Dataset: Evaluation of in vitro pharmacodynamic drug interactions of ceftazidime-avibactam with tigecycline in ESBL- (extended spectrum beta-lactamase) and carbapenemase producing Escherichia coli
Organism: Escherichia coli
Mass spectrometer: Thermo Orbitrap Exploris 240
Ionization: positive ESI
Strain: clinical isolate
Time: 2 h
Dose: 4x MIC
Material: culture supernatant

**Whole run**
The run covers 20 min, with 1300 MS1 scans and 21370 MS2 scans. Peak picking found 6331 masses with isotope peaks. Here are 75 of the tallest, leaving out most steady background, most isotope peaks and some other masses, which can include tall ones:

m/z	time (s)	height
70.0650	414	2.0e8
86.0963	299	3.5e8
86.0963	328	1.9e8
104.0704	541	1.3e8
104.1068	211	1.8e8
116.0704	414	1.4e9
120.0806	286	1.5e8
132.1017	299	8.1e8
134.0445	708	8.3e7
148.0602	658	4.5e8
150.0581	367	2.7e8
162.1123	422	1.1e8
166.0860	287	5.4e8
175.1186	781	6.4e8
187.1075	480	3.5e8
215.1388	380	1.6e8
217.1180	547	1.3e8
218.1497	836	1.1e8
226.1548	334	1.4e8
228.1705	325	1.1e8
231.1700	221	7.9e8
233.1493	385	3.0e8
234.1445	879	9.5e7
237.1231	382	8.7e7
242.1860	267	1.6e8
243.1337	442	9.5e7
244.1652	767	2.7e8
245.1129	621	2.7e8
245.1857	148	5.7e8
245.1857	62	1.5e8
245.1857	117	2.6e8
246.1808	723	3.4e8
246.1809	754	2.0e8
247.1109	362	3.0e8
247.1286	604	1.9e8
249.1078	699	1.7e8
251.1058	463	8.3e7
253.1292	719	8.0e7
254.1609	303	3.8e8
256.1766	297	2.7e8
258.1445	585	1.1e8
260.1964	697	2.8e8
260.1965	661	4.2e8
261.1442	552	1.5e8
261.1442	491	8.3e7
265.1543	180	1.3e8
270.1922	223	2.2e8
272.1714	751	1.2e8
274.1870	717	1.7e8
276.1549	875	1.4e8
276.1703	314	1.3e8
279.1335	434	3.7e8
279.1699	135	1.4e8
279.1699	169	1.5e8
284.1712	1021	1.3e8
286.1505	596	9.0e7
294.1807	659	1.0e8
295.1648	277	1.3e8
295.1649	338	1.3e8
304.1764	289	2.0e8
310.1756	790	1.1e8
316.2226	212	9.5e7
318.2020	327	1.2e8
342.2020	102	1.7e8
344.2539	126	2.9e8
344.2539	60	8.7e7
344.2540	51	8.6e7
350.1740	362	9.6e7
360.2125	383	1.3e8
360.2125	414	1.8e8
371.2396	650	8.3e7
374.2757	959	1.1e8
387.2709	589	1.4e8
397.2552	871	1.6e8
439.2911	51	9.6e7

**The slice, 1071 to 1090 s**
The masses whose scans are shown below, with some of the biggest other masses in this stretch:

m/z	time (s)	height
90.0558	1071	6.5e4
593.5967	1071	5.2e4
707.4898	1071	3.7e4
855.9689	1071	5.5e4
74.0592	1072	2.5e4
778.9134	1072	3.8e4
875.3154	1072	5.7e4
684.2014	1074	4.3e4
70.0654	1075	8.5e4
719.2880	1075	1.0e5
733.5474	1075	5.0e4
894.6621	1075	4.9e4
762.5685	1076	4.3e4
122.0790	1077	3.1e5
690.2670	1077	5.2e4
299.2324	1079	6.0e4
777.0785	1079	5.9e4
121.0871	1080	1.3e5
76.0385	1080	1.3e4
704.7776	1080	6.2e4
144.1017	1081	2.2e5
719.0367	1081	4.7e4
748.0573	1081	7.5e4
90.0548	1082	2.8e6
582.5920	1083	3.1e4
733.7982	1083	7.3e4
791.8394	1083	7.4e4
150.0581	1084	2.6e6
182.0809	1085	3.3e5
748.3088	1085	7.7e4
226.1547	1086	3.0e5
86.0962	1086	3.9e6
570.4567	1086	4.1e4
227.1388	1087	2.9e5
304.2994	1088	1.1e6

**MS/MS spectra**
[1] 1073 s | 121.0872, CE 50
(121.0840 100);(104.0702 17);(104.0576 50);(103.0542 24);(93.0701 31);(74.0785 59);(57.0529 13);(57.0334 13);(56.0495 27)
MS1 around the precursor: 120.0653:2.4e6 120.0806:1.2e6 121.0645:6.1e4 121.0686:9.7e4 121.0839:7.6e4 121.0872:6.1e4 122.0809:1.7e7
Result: Low-mass fragments fit 93.0701 C7H9+, 56.0495 C3H6N+. The spectrum may be mixed.

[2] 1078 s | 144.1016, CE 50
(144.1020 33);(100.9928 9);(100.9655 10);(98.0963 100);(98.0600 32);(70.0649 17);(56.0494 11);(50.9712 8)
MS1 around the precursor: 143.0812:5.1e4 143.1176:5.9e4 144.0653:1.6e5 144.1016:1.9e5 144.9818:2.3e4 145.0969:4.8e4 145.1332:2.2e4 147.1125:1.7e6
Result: Composition C7H14NO2+; not identified further. Confidence 1.00.
Annotated peaks: 56.0494 C3H6N+; 70.0649 C4H8N+; 98.0600 C5H8NO+; 98.0963 C6H12N+; 144.1020 C7H14NO2+ precursor

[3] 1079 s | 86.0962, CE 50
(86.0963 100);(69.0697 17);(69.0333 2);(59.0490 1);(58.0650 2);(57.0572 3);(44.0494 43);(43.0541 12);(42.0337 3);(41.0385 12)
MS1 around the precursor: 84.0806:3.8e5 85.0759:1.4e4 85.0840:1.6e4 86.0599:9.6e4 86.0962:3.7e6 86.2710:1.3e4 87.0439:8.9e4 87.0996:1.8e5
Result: Composition C5H12N+; not identified further. Possibly formed in the source. Confidence 1.00.
Annotated peaks: 41.0385 C3H5+; 42.0337 C2H4N+; 43.0541 C3H7+; 44.0494 C2H6N+; 58.0650 C3H8N+; 69.0697 C5H9+; 86.0963 C5H12N+ precursor

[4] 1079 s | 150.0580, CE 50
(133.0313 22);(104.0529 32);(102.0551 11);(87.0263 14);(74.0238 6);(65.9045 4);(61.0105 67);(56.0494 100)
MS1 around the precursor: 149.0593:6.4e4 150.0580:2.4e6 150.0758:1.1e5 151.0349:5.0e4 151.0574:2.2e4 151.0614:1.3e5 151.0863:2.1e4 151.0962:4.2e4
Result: Putatively Methionine (C5H11NO2S, [M+H]+): C(CC(N)C(=O)O)SC. Compound class: Carboxylic acids and derivatives.
Annotated peaks: 56.0494 C3H6N+; 61.0105 C2H5S+; 74.0238 C2H4NO2+; 87.0263 C4H7S+; 102.0551 C4H8NO2+; 104.0529 C4H10NS+; 133.0313 C5H9O2S+

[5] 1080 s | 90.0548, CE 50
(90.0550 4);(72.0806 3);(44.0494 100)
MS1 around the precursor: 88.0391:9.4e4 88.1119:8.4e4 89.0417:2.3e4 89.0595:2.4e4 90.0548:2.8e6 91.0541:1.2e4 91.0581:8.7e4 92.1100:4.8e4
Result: Composition C3H8NO2+; not identified further. Confidence 1.00.
Structure candidates for C3H7NO2 [M+H]+, most likely first: 0.34 Alanine, CC(N)C(=O)O; 0.04 Sarcosine, CNCC(=O)O; 0.03 beta-Alanine, NCCC(=O)O; 0.59 other
Annotated peaks: 44.0494 C2H6N+; 90.0550 C3H8NO2+ precursor

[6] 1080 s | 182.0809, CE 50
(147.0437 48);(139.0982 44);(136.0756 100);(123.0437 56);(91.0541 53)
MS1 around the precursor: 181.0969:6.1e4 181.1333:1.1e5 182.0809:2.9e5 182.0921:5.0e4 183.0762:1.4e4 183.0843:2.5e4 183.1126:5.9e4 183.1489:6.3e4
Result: Likely formula C9H11NO3 ([M+H]+, ion C9H12NO3+). Confidence 0.84.
Structure candidates for C9H11NO3 [M+H]+, most likely first: 0.43 Tyrosine, NC(Cc1ccc(O)cc1)C(=O)O; 0.05 3-Hydroxyphenylalanine, NC(Cc1cccc(O)c1)C(=O)O; 0.52 other
Annotated peaks: 91.0541 C7H7+; 123.0437 C7H7O2+; 136.0756 C8H10NO+; 147.0437 C9H7O2+

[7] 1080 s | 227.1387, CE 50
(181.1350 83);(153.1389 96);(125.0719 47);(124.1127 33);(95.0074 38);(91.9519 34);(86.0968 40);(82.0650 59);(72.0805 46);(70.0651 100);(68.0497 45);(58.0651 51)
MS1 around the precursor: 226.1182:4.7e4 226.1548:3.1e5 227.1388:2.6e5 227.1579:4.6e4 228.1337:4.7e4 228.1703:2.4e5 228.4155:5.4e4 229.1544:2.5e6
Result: Likely formula C11H18N2O3 ([M+H]+, ion C11H19N2O3+). Confidence 0.96. Likely class: Carboxylic acids and derivatives.
Structure candidates for C11H18N2O3 [M+H]+, most likely first: 0.12 cyclo(L-Leu-L-4-Hyp), CC(C)CC1NC(=O)C2CC(O)CN2C1=O; 0.10 CC(C)CC1NC(=O)C2C(O)CCN2C1=O; 0.07 CCC(C)C1NC(=O)C2C(O)CCN2C1=O; 0.04 CCC(C)C1NC(=O)C2CCC(O)N2C1=O; 0.04 Staphyloamide A, CCC(C)C1NC(=O)C2(O)CCCN2C1=O; 0.63 other
Annotated peaks: 58.0651 C3H8N+; 68.0497 C4H6N+; 70.0651 C4H8N+; 72.0805 C4H10N+; 82.0650 C5H8N+; 86.0968 C5H12N+; 124.1127 C8H14N+; 153.1389 C9H17N2+

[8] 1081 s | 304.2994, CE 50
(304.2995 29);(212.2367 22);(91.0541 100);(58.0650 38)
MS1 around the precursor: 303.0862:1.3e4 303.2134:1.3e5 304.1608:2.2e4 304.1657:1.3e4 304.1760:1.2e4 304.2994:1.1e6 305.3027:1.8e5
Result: [M]+ of C21H38N: Benzododecinium, CCCCCCCCCCCC[N+](C)(C)Cc1ccccc1, or an isomer much like it. Confidence 0.97. Likely class: Benzene and substituted derivatives.
Annotated peaks: 58.0650 C3H8N+; 91.0541 C7H7+; 212.2367 C14H30N+; 304.2995 C21H38N+ precursor

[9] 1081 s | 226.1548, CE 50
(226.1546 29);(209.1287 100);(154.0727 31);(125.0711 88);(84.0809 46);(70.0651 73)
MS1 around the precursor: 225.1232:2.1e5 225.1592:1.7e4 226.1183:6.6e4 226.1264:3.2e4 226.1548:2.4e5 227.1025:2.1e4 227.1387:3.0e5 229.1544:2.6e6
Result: Likely formula C11H19N3O2 ([M+H]+, ion C11H20N3O2+). Confidence 0.82. Likely class: Carboxylic acids and derivatives.
Annotated peaks: 70.0651 C4H8N+; 84.0809 C5H10N+; 125.0711 C6H9N2O+; 154.0727 C7H10N2O2+•; 209.1287 C11H17N2O2+; 226.1546 C11H20N3O2+ precursor

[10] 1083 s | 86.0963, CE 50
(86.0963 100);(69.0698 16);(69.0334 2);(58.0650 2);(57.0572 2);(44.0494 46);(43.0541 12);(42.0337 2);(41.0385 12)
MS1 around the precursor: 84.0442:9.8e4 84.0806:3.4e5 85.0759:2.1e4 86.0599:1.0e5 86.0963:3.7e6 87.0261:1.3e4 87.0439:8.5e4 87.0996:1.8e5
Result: Composition C5H12N+; not identified further. Possibly formed in the source. Confidence 1.00.
Annotated peaks: 41.0385 C3H5+; 42.0337 C2H4N+; 43.0541 C3H7+; 44.0494 C2H6N+; 69.0698 C5H9+; 86.0963 C5H12N+ precursor

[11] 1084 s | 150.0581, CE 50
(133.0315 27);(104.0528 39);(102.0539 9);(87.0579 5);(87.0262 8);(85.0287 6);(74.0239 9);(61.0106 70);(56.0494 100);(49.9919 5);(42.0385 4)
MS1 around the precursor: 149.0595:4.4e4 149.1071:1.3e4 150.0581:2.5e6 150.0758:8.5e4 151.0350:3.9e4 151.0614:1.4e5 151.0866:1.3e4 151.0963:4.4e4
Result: Level 2: Methionine | C5H11NO2S | [M+H]+ | CSCCC(N)C(=O)O. Belongs to Organic acids and derivatives > Carboxylic acids and derivatives.
Annotated peaks: 56.0494 C3H6N+; 61.0106 C2H5S+; 74.0239 C2H4NO2+; 85.0287 C4H5O2+; 87.0262 C4H7S+; 102.0539 C4H8NO2+; 104.0528 C4H10NS+; 133.0315 C5H9O2S+

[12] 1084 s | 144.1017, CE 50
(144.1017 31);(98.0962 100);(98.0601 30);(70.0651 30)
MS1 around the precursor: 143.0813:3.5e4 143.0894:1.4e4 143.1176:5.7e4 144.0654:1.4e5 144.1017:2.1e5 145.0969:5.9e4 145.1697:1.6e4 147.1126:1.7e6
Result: Composition C7H14NO2+; not identified further. Confidence 1.00. Likely class: Carboxylic acids and derivatives.
Annotated peaks: 70.0651 C4H8N+; 98.0601 C5H8NO+; 98.0962 C6H12N+; 144.1017 C7H14NO2+ precursor

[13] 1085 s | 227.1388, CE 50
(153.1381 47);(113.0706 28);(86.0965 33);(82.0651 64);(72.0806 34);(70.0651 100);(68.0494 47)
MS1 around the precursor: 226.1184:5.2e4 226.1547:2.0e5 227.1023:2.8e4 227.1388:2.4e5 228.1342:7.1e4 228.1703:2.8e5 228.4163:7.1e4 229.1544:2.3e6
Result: Likely formula C11H18N2O3 ([M+H]+, ion C11H19N2O3+). Confidence 0.90. Likely class: Carboxylic acids and derivatives.
Annotated peaks: 68.0494 C4H6N+; 70.0651 C4H8N+; 72.0806 C4H10N+; 82.0651 C5H8N+; 86.0965 C5H12N+; 113.0706 C5H9N2O+; 153.1381 C9H17N2+

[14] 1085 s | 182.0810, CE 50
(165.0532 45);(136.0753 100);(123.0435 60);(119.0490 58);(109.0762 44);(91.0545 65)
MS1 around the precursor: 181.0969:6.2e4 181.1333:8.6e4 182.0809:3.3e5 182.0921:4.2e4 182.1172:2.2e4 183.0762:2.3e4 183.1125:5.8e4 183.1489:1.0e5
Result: Putatively Tyrosine (C9H11NO3, [M+H]+): NC(Cc1ccc(O)cc1)C(=O)O. Class: Organic acids and derivatives > Carboxylic acids and derivatives.
Annotated peaks: 91.0545 C7H7+; 119.0490 C8H7O+; 123.0435 C7H7O2+; 136.0753 C8H10NO+

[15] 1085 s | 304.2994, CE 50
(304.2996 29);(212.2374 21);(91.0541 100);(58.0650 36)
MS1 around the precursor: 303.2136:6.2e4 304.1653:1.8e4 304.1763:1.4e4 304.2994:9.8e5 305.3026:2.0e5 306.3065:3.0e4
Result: [M]+ of C21H38N: Benzododecinium, CCCCCCCCCCCC[N+](C)(C)Cc1ccccc1, or an isomer much like it. Confidence 0.97. Likely class: Benzene and substituted derivatives.
Annotated peaks: 58.0650 C3H8N+; 91.0541 C7H7+; 212.2374 C14H30N+; 304.2996 C21H38N+ precursor

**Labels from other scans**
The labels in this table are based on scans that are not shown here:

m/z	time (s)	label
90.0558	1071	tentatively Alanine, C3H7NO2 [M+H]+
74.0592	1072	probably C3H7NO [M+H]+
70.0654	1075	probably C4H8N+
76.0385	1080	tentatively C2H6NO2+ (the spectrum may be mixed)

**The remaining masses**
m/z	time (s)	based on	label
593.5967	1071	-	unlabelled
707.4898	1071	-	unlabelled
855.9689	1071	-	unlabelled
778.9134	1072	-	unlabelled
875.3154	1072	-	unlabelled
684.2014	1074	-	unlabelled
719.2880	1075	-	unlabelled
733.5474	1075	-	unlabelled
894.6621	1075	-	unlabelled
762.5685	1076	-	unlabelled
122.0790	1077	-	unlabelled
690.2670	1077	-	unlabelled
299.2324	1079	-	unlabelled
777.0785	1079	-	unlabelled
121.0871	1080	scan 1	unlabelled
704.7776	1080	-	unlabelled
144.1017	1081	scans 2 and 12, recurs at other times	C7H14NO2+ (perhaps background, or a peak's tail)
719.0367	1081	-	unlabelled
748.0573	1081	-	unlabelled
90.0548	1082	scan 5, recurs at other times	C3H8NO2+ (perhaps background, or a peak's tail)
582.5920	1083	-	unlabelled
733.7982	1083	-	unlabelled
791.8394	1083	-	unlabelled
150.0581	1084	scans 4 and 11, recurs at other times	putatively Methionine, C5H11NO2S [M+H]+ (perhaps background, or a peak's tail)
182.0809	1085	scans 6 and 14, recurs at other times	putatively Tyrosine, C9H11NO3 [M+H]+ (perhaps background, or a peak's tail)
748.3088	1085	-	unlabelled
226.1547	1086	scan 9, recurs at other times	probably C11H19N3O2 [M+H]+ (perhaps background, or a peak's tail)
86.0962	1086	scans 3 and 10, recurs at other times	C5H12N+ (perhaps background, or a peak's tail)
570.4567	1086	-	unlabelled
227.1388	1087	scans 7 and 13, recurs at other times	probably C11H18N2O3 [M+H]+ (perhaps background, or a peak's tail)
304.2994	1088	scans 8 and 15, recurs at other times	Benzododecinium or an isomer, C21H38N [M]+, usually a lab contaminant (perhaps background, or a peak's tail)